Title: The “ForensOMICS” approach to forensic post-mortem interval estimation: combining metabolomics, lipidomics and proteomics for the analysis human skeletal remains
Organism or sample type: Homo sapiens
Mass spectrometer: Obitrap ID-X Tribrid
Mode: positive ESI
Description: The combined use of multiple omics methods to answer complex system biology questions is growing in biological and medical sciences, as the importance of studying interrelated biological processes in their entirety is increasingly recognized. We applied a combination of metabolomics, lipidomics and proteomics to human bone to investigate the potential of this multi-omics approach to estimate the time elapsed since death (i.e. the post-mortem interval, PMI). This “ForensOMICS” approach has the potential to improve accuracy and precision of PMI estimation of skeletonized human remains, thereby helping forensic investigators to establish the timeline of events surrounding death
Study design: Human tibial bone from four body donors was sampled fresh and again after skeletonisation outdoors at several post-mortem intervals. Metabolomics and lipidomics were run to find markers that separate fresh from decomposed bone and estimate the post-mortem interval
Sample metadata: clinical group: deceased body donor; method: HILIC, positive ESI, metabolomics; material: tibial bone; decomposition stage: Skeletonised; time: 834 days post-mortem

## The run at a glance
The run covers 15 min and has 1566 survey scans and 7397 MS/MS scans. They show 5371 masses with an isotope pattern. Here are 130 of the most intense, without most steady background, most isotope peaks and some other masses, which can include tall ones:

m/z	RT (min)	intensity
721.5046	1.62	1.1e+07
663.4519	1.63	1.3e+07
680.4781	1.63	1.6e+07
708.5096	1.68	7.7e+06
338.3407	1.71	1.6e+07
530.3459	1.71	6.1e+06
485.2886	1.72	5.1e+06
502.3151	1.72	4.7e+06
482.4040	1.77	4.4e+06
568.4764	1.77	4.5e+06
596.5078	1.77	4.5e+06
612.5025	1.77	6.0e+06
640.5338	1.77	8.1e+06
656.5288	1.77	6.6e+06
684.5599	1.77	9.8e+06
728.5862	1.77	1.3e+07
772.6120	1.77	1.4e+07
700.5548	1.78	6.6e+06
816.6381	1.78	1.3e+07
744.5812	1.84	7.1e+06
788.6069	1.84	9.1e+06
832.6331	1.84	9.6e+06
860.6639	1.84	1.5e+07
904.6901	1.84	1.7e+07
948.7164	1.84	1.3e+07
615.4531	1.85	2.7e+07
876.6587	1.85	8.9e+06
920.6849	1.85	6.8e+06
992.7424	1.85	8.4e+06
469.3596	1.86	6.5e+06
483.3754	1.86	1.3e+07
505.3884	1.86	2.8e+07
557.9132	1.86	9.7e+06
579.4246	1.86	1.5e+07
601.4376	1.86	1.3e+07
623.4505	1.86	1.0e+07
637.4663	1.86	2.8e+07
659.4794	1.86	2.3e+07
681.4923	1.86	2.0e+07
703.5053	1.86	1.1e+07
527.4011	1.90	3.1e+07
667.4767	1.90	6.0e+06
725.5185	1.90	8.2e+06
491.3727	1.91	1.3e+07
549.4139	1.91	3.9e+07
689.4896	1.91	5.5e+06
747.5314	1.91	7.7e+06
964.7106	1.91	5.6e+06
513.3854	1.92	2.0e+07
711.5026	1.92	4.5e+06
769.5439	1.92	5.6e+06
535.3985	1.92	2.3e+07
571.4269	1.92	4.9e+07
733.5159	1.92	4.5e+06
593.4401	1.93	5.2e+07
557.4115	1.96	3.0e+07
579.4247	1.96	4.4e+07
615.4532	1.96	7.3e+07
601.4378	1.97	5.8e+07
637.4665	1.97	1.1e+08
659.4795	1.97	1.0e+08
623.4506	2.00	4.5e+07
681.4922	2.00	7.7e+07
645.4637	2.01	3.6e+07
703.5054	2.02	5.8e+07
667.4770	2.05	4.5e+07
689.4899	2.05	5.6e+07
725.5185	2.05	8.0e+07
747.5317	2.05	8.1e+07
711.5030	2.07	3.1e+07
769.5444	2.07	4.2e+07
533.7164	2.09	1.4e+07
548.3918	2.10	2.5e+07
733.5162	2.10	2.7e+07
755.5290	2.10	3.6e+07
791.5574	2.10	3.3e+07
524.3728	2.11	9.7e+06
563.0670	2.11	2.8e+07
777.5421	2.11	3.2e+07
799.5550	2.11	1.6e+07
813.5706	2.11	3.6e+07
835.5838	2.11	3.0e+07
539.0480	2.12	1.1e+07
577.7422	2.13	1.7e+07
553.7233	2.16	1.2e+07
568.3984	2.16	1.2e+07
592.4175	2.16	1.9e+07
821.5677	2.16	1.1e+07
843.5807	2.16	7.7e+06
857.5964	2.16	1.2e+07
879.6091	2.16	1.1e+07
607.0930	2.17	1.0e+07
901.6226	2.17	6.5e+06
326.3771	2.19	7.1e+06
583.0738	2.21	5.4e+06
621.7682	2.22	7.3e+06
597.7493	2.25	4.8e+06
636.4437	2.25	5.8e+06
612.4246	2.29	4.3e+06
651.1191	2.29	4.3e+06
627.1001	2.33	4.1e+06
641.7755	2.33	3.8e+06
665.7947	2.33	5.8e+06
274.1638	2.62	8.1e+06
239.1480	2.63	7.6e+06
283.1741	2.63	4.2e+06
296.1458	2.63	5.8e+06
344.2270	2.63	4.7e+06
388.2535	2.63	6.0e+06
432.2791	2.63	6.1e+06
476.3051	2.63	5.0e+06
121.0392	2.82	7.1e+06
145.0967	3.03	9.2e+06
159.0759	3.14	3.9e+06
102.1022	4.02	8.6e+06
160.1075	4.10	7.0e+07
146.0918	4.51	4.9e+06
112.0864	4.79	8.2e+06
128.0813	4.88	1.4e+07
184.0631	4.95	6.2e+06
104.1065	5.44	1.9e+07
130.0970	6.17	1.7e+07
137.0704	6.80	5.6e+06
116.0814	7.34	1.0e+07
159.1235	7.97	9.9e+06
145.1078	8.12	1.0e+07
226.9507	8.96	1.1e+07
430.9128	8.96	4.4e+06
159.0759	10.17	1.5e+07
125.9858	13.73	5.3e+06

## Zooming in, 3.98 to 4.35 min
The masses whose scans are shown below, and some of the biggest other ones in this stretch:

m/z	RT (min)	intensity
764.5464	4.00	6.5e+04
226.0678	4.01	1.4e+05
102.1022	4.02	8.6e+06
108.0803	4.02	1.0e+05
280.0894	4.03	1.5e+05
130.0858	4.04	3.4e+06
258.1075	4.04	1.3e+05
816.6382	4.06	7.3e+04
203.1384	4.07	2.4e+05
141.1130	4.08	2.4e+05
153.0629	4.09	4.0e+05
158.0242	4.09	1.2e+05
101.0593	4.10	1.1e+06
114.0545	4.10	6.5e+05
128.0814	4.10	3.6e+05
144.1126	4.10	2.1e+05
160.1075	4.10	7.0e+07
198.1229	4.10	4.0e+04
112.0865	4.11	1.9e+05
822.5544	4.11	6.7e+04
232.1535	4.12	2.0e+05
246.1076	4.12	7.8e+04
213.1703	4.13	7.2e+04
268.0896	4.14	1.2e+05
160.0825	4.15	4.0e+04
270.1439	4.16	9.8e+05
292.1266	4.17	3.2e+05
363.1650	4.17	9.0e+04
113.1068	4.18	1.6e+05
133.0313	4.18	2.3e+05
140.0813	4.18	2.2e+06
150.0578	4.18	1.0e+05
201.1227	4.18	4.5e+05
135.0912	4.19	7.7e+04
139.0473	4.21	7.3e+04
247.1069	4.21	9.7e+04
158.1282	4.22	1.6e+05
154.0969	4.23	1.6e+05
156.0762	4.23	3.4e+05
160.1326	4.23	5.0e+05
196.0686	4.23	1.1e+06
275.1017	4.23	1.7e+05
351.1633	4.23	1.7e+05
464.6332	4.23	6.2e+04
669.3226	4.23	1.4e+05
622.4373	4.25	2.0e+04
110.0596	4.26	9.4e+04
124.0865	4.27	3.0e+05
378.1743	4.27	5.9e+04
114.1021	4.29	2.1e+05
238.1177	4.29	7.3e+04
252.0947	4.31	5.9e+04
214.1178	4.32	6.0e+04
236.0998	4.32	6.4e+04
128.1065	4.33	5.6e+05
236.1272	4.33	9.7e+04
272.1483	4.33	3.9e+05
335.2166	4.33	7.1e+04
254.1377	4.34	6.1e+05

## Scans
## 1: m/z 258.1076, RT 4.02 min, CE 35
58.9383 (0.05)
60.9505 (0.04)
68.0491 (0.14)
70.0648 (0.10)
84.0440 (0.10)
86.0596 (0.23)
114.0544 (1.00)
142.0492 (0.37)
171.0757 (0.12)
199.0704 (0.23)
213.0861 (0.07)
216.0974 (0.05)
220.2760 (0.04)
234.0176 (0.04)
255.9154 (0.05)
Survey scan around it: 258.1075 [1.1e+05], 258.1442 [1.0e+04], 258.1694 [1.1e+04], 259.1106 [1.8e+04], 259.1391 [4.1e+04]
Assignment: C10H16N3O5+; most likely C10H15N3O5 as [M+H]+. No structure assigned. (p = 0.72). Class: Carboxylic acids and derivatives.
Peak formulas, by exact mass:
  68.0491: C4H6N+
  70.0648: C4H8N+
  84.0440: C4H6NO+
  86.0596: C4H8NO+
  114.0544: C5H8NO2+
  142.0492: C6H8NO3+
  171.0757: C7H11N2O3+ (loss of C3H5NO2)
  199.0704: C8H11N2O4+ (loss of C2H5NO)
  213.0861: C9H13N2O4+ (loss of CH3NO)
  216.0974: C8H14N3O4+ (loss of C2H2O)

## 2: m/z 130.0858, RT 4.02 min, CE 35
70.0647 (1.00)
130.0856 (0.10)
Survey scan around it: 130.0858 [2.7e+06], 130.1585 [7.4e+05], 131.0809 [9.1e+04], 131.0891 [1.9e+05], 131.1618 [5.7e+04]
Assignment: The ion is C6H12NO2+. (p = 0.99).
Structure candidates for C6H11NO2 [M+H]+, most likely first:
  O=C(O)CC1CCCN1 (27%)
  Methyl D-prolinate, COC(=O)C1CCCN1 (5%)
  not listed (68%)
Peak formulas, by exact mass:
  70.0647: C4H8N+ (loss of C2H4O2)
  130.0856: precursor

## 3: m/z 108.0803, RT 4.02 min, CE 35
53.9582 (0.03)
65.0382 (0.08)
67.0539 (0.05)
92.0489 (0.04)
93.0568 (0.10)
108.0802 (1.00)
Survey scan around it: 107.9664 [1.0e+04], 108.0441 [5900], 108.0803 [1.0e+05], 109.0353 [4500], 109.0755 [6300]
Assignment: The ion is C7H10N+. (p = 1.00). Class: Pyridines and derivatives.
Peak formulas, by exact mass:
  65.0382: C5H5+ (loss of C2H5N)
  67.0539: C5H7+ (loss of C2H3N)
  92.0489: C6H6N+ (loss of CH4)
  93.0568: C6H7N+•
  108.0802: precursor

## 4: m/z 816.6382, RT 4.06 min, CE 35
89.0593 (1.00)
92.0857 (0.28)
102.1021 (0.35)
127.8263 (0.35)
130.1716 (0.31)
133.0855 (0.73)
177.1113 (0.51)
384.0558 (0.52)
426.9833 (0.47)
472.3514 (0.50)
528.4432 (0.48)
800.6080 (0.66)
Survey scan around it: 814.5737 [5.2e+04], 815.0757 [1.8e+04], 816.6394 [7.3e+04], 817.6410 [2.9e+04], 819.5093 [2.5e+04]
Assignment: Tentatively CCCCCCCCCCCCCCCCCCOCCOCCOCCOCCOCCOCCOCCOCCOCCOCCOCCOCCO or a related isomer (C42H86O13, [M+NH4]+).

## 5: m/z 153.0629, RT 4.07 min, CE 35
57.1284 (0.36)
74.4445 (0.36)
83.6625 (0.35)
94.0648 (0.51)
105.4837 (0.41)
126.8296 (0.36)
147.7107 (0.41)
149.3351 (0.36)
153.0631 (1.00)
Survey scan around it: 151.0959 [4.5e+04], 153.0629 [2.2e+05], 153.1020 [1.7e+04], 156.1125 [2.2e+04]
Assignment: The ion is C5H10N2NaO2+. This ion alone may not settle the call. Much of the strong signal is not assigned to this ion.

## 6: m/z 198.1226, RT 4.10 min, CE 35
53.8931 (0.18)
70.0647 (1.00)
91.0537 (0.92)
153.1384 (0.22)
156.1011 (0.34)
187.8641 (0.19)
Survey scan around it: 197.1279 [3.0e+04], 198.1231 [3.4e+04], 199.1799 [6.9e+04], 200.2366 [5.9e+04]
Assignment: Ion formula probably C9H16N3O2+. (p = 0.80).
Peak formulas, by exact mass:
  70.0647: C4H8N+
  91.0537: C7H7+
  156.1011: C8H14NO2+ (loss of CH2N2)

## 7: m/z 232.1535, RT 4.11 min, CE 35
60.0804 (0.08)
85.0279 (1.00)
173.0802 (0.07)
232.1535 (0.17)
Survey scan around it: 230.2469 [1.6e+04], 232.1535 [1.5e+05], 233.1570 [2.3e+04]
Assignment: CAR 4:0, C11H21NO4, [M+H]+; acylcarnitine by its class-specific fragments.
Peak formulas, by exact mass:
  60.0804: C3H10N+
  85.0279: C4H5O2+
  173.0802: C8H13O4+ (loss of C3H9N)
  232.1535: precursor

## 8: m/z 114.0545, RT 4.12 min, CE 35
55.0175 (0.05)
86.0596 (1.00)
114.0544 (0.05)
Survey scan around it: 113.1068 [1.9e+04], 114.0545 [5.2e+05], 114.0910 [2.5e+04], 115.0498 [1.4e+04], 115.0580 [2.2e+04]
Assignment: The ion is C5H8NO2+. (p = 1.00).
Structure candidates, most likely first:
  5-aminolevulinic acid, NCC(=O)CCC(=O)O as [M+H-H2O]+ (22%)
  N=C1CCCC(=O)O1 as [M+H]+ (in silico) (8%)
  Glutarimide, O=C1CCCC(=O)N1 as [M+H]+ (7%)
  not listed (63%)
Peak formulas, by exact mass:
  55.0175: C3H3O+ (loss of C2H5NO)
  86.0596: C4H8NO+ (loss of CO)
  114.0544: precursor

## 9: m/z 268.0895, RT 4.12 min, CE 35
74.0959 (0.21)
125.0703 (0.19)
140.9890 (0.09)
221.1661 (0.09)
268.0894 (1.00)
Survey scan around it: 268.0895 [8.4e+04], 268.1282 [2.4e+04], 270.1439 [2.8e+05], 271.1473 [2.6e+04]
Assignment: C9H15N3NaO5+; most likely C9H15N3O5 as [M+Na]+. No structure assigned. (p = 0.79). Class: Carboxylic acids and derivatives. This ion alone may not settle the call.
Peak formulas, by exact mass:
  74.0959: C4H12N+
  125.0703: C6H9N2O+
  140.9890: C2H2N2NaO4+
  268.0894: precursor

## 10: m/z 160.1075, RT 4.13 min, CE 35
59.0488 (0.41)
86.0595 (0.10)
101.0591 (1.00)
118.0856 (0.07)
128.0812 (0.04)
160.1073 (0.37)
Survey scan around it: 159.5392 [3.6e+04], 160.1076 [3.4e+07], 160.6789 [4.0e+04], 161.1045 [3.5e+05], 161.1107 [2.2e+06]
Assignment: C6H14N3O2+; most likely C6H13N3O2 as [M+H]+. No structure assigned. (p = 1.00). Class: Carboxylic acids and derivatives.
Structure candidates for C6H13N3O2 [M+H]+, most likely first:
  Guanidinobutyric acid methyl ester, COC(=O)CCCNC(=N)N (49%)
  not listed (51%)
Peak formulas, by exact mass:
  59.0488: C3H7O+
  86.0595: C4H8NO+ (loss of C2H6N2O)
  101.0591: C5H9O2+ (loss of CH5N3)
  118.0856: C5H12NO2+ (loss of CH2N2)
  128.0812: C5H10N3O+ (loss of CH4O)
  160.1073: precursor

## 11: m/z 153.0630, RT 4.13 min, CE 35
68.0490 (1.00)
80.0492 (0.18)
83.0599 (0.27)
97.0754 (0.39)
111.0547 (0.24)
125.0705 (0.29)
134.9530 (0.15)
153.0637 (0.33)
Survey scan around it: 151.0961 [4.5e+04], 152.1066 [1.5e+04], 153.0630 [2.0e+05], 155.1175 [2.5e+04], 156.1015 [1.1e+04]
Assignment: The ion is C5H10N2NaO2+. This ion alone may not settle the call. (p = 0.96).
Peak formulas, by exact mass:
  68.0490: C4H6N+ (loss of CH4NNaO2)
  80.0492: C5H6N+
  83.0599: C4H7N2+ (loss of CH3NaO2)
  111.0547: C5H7N2O+
  153.0637: precursor

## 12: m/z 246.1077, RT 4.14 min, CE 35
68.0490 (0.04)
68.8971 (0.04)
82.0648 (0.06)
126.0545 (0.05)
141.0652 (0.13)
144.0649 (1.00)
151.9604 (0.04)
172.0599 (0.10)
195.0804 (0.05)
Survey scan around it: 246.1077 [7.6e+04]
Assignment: Appears at about the same time as scan 9, and together they fit one molecule, C9H15N3O5, as [M+Na]+ there and [M+H]+ here. That would make the ion C9H16N3O5+.
Peak formulas, by exact mass:
  68.0490: C4H6N+
  82.0648: C5H8N+
  126.0545: C6H8NO2+
  141.0652: C6H9N2O2+
  144.0649: C6H10NO3+
  172.0599: C7H10NO4+ (loss of C2H6N2O)

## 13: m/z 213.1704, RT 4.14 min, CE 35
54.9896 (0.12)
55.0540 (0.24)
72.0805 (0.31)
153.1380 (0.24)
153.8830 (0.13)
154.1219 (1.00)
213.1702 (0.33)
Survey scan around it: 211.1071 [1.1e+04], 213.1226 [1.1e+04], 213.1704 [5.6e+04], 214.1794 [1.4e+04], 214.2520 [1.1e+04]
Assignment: Ion formula probably C10H21N4O+. (p = 0.85).
Structure candidates for C10H20N4O [M+H]+, most likely first:
  CCC=CC(=O)NCCCCNC(=N)N (in silico) (7%)
  C=C(C)CC(=O)NCCCCNC(=N)N (in silico) (3%)
  not listed (90%)
Peak formulas, by exact mass:
  55.0540: C4H7+
  72.0805: C4H10N+
  153.1380: C9H17N2+ (loss of CH4N2O)
  154.1219: C9H16NO+ (loss of CH5N3)
  213.1702: precursor

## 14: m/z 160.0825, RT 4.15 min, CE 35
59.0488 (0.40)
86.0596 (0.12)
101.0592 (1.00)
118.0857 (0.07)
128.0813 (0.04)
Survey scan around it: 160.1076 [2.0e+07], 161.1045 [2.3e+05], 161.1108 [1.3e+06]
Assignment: No formula scored well. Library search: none. The spectrum may be mixed.

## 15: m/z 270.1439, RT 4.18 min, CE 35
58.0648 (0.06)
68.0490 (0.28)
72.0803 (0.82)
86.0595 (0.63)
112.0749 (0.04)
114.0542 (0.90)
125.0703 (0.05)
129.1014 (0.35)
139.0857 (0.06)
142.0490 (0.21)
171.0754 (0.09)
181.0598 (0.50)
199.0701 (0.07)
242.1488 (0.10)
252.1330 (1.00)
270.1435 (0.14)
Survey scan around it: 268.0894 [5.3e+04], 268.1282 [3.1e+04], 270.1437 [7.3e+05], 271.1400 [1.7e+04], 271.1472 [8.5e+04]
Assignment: C12H20N3O4+; most likely C12H19N3O4 as [M+H]+. No structure assigned. (p = 0.98). Class: Carboxylic acids and derivatives.
Peak formulas, by exact mass:
  58.0648: C3H8N+
  68.0490: C4H6N+
  72.0803: C4H10N+
  86.0595: C4H8NO+
  112.0749: C6H10NO+
  114.0542: C5H8NO2+
  125.0703: C6H9N2O+
  129.1014: C6H13N2O+
  139.0857: C7H11N2O+
  142.0490: C6H8NO3+
  171.0754: C7H11N2O3+ (loss of C5H9NO)
  181.0598: C8H9N2O3+ (loss of C4H11NO)
  199.0701: C8H11N2O4+ (loss of C4H9N)
  242.1488: C11H20N3O3+ (loss of CO)
  252.1330: C12H18N3O3+ (loss of H2O)
  270.1435: precursor

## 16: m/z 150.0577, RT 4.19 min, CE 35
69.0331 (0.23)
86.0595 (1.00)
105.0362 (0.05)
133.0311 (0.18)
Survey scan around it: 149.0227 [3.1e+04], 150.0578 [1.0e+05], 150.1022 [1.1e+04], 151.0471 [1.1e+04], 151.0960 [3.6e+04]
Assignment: C5H12NO2S+; most likely C5H11NO2S as [M+H]+. No structure assigned. (p = 0.96).
Structure candidates for C5H11NO2S [M+H]+, most likely first:
  4-methylsulfinylbutanamide, CS(=O)CCCC(N)=O (11%)
  not listed (89%)
Peak formulas, by exact mass:
  69.0331: C4H5O+
  86.0595: C4H8NO+ (loss of CH4OS)
  105.0362: C4H9OS+ (loss of CH3NO)
  133.0311: C5H9O2S+ (loss of NH3)

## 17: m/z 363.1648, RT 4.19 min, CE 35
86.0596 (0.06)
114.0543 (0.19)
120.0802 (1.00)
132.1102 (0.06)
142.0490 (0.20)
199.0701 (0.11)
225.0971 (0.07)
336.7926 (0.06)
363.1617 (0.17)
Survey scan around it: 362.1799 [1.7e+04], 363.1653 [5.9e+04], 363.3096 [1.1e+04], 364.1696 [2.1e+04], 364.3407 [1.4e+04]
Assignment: Ion formula probably C17H23N4O5+. (p = 0.56).
Peak formulas, by exact mass:
  86.0596: C4H8NO+
  114.0543: C5H8NO2+
  120.0802: C8H10N+
  142.0490: C6H8NO3+
  199.0701: C8H11N2O4+
  225.0971: C9H13N4O3+
  363.1617: precursor

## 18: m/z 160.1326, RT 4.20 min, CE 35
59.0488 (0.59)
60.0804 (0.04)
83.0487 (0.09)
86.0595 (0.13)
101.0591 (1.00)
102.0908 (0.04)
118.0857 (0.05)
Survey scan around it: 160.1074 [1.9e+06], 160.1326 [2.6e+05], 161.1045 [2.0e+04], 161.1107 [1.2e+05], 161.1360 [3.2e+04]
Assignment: The ion is C8H18NO2+. Possibly formed in the source. (p = 1.00).
Peak formulas, by exact mass:
  59.0488: C3H7O+
  60.0804: C3H10N+
  83.0487: C5H7O+
  86.0595: C4H8NO+ (loss of C4H10O)
  101.0591: C5H9O2+ (loss of C3H9N)
  102.0908: C5H12NO+ (loss of C3H6O)
  118.0857: C5H12NO2+ (loss of C3H6)

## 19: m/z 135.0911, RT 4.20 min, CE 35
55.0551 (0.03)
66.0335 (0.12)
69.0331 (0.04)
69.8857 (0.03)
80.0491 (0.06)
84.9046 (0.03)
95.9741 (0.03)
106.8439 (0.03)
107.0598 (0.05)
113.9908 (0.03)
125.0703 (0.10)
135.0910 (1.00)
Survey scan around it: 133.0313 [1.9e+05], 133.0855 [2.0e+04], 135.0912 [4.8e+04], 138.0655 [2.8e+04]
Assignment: C8H11N2+; most likely C8H10N2 as [M+H]+. No structure assigned.

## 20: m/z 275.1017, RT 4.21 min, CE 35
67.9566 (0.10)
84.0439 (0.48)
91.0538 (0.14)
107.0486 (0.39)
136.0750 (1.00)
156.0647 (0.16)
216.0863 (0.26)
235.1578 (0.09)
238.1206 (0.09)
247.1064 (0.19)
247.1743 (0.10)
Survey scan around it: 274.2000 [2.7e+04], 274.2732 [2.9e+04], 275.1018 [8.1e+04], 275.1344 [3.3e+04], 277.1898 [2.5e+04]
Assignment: Ion formula probably C14H15N2O4+. (p = 0.81).
Peak formulas, by exact mass:
  84.0439: C4H6NO+
  91.0538: C7H7+
  107.0486: C7H7O+
  136.0750: C8H10NO+
  156.0647: C7H10NO3+
  247.1064: C13H15N2O3+ (loss of CO)

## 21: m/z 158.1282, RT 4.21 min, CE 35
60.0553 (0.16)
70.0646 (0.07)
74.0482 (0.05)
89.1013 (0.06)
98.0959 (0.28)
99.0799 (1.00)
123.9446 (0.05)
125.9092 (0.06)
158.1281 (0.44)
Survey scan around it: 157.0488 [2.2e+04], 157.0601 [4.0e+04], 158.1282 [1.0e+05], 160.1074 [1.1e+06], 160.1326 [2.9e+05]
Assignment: C7H16N3O+; most likely C7H15N3O as [M+H]+. No structure assigned. (p = 0.90).
Structure candidates for C7H15N3O [M+H]+, most likely first:
  2-(5-oxohexyl)guanidine, CC(=O)CCCCN=C(N)N (45%)
  not listed (55%)
Peak formulas, by exact mass:
  70.0646: C4H8N+ (loss of C3H8N2O)
  98.0959: C6H12N+ (loss of CH4N2O)
  99.0799: C6H11O+ (loss of CH5N3)
  158.1281: precursor

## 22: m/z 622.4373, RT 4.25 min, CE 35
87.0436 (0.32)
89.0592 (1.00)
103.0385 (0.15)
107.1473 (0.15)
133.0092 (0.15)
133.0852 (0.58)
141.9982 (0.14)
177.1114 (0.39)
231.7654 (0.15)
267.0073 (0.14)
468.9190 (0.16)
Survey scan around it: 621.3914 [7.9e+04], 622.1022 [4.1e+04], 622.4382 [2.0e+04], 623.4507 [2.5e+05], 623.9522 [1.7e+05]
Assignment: No formula scored well. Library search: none. The spectrum may be mixed.

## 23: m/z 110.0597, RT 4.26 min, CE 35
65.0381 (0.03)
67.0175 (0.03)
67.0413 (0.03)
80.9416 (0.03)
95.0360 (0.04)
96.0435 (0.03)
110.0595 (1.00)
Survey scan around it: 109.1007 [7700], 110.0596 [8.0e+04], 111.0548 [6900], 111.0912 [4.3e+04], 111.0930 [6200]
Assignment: C6H8NO+; most likely C6H7NO as [M+H]+. No structure assigned. (p = 0.95).
Peak formulas, by exact mass:
  65.0381: C5H5+ (loss of CH3NO)
  67.0175: C4H3O+ (loss of C2H5N)
  95.0360: C5H5NO+•
  96.0435: C5H6NO+ (loss of CH2)
  110.0595: precursor

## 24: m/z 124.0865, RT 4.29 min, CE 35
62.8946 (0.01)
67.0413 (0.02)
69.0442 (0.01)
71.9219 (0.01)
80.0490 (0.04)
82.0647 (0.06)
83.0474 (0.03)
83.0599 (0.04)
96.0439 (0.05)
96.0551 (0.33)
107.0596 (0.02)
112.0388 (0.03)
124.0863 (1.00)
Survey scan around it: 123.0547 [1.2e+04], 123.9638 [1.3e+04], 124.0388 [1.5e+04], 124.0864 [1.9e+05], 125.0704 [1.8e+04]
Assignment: The ion is C6H10N3+. (p = 1.00).
Peak formulas, by exact mass:
  69.0442: C3H5N2+ (loss of C3H5N)
  80.0490: C5H6N+ (loss of CH4N2)
  82.0647: C5H8N+ (loss of CH2N2)
  83.0599: C4H7N2+ (loss of C2H3N)
  96.0551: C4H6N3+ (loss of C2H4)
  107.0596: C6H7N2+ (loss of NH3)
  124.0863: precursor

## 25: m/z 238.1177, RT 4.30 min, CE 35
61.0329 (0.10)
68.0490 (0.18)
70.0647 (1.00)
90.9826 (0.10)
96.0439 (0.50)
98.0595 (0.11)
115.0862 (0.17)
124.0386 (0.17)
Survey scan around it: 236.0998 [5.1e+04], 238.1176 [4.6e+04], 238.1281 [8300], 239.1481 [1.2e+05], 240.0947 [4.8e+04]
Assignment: C11H16N3O3+; most likely C11H15N3O3 as [M+H]+. No structure assigned. (p = 0.97). Class: Carboxylic acids and derivatives.
Structure candidates for C11H15N3O3 [M+H]+, most likely first:
  Cc1coc(CC(=O)N2CCCC2C(N)=O)n1 (10%)
  not listed (90%)
Peak formulas, by exact mass:
  68.0490: C4H6N+
  70.0647: C4H8N+
  96.0439: C5H6NO+
  98.0595: C5H8NO+
  115.0862: C5H11N2O+
  124.0386: C6H6NO2+

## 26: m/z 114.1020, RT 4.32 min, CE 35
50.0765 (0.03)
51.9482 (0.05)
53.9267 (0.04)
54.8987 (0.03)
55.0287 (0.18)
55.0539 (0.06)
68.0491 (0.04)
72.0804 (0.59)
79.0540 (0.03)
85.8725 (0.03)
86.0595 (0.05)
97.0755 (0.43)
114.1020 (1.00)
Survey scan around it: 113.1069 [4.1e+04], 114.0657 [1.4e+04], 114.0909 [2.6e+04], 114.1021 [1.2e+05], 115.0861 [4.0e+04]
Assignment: C5H12N3+; most likely C5H11N3 as [M+H]+. No structure assigned. (p = 0.94).
Structure candidates for C5H11N3 [M+H]+, most likely first:
  2-but-3-enylguanidine, C=CCCN=C(N)N (5%)
  pyrrolidine-1-carboximidamide, N=C(N)N1CCCC1 (5%)
  4,5,6,7-tetrahydro-1H-1,3-diazepin-2-amine, NC1=NCCCCN1 (3%)
  not listed (87%)
Peak formulas, by exact mass:
  55.0287: C2H3N2+ (loss of C3H9N)
  55.0539: C4H7+ (loss of CH5N3)
  68.0491: C4H6N+ (loss of CH6N2)
  72.0804: C4H10N+ (loss of CH2N2)
  97.0755: C5H9N2+ (loss of NH3)
  114.1020: precursor

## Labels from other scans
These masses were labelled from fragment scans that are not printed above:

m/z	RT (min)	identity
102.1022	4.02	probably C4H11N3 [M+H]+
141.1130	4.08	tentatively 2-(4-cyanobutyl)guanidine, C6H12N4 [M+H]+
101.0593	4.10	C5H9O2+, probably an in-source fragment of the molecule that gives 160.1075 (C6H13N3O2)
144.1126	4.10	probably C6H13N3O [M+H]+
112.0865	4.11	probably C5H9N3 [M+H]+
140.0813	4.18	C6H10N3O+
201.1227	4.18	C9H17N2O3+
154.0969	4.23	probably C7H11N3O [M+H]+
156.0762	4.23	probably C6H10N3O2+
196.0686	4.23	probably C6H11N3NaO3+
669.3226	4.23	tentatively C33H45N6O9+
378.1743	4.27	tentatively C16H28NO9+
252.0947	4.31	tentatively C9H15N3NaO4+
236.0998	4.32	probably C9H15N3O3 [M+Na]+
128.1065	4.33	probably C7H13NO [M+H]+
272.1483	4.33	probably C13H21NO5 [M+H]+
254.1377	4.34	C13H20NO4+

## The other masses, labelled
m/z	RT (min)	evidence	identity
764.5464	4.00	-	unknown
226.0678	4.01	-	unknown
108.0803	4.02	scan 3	C7H10N+
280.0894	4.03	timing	probably [M+Na]+ of the molecule that gives 258.1075 (C10H15N3O5)
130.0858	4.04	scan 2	C6H12NO2+
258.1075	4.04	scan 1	probably C10H15N3O5 [M+H]+
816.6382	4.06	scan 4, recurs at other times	tentatively CCCCCCCCCCCCCCCCCCOCCOCCOCCOCCOCCOCCOCCOCCOCCOCCOCCOCCO or an isomer, C42H86O13 [M+NH4]+, usually a lab contaminant (perhaps background, or a peak's tail)
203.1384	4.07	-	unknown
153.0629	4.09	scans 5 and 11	probably C5H10N2NaO2+ (the spectrum may be mixed)
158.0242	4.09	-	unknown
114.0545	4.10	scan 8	C5H8NO2+
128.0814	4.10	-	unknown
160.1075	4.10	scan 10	probably C6H13N3O2 [M+H]+
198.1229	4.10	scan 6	tentatively C9H16N3O2+
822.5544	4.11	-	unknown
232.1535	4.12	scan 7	CAR 4:0, C11H21NO4 [M+H]+
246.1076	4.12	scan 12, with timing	probably [M+H]+ of the molecule that gives 268.0896 (C9H15N3O5)
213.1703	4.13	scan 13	tentatively C10H21N4O+
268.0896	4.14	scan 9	probably C9H15N3O5 [M+Na]+
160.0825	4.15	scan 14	unknown
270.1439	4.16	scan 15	probably C12H19N3O4 [M+H]+
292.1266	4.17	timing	probably [M+Na]+ of the molecule that gives 270.1439 (C12H19N3O4)
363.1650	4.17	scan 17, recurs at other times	tentatively C17H23N4O5+ (perhaps background, or a peak's tail)
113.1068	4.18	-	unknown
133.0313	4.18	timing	probably [M+H-NH3]+ of the molecule that gives 150.0578 (C5H11NO2S)
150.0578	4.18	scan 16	probably C5H11NO2S [M+H]+
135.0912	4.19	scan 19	probably C8H10N2 [M+H]+
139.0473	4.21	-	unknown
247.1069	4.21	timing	probably an in-source fragment of the molecule that gives 275.1017 (tentatively C14H15N2O4+)
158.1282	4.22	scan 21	probably C7H15N3O [M+H]+
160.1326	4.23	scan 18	C8H18NO2+
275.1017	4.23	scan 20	tentatively C14H15N2O4+
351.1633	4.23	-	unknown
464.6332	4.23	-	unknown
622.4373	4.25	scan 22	unknown
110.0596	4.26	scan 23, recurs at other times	probably C6H7NO [M+H]+ (perhaps background, or a peak's tail)
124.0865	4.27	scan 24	C6H10N3+
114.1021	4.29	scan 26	probably C5H11N3 [M+H]+
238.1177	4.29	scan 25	probably C11H15N3O3 [M+H]+
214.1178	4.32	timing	probably [M+H]+ of the molecule that gives 236.0998 (C9H15N3O3)
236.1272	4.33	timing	probably [M+H-2H2O]+ of the molecule that gives 272.1483 (C13H21NO5)
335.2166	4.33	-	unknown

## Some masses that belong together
- At 4.04 min, 2 masses probably come from one molecule, C10H15N3O5: 258.1075 [M+H]+ and 280.0894 [M+Na]+.
- At 4.10 min, 2 masses probably come from one molecule, C6H13N3O2: 160.1075 [M+H]+ and 101.0593 fragment.
- At 4.14 min, 2 masses probably come from one molecule, C9H15N3O5: 268.0896 [M+Na]+ and 246.1076 [M+H]+.
- At 4.16 min, 2 masses probably come from one molecule, C12H19N3O4: 270.1439 [M+H]+ and 292.1266 [M+Na]+.
- At 4.18 min, 2 masses probably come from one molecule, C5H11NO2S: 150.0578 [M+H]+ and 133.0313 [M+H-NH3]+.
- At 4.32 min, 2 masses probably come from one molecule, C9H15N3O3: 236.0998 [M+Na]+ and 214.1178 [M+H]+.
- At 4.33 min, 2 masses probably come from one molecule, C13H21NO5: 272.1483 [M+H]+ and 236.1272 [M+H-2H2O]+.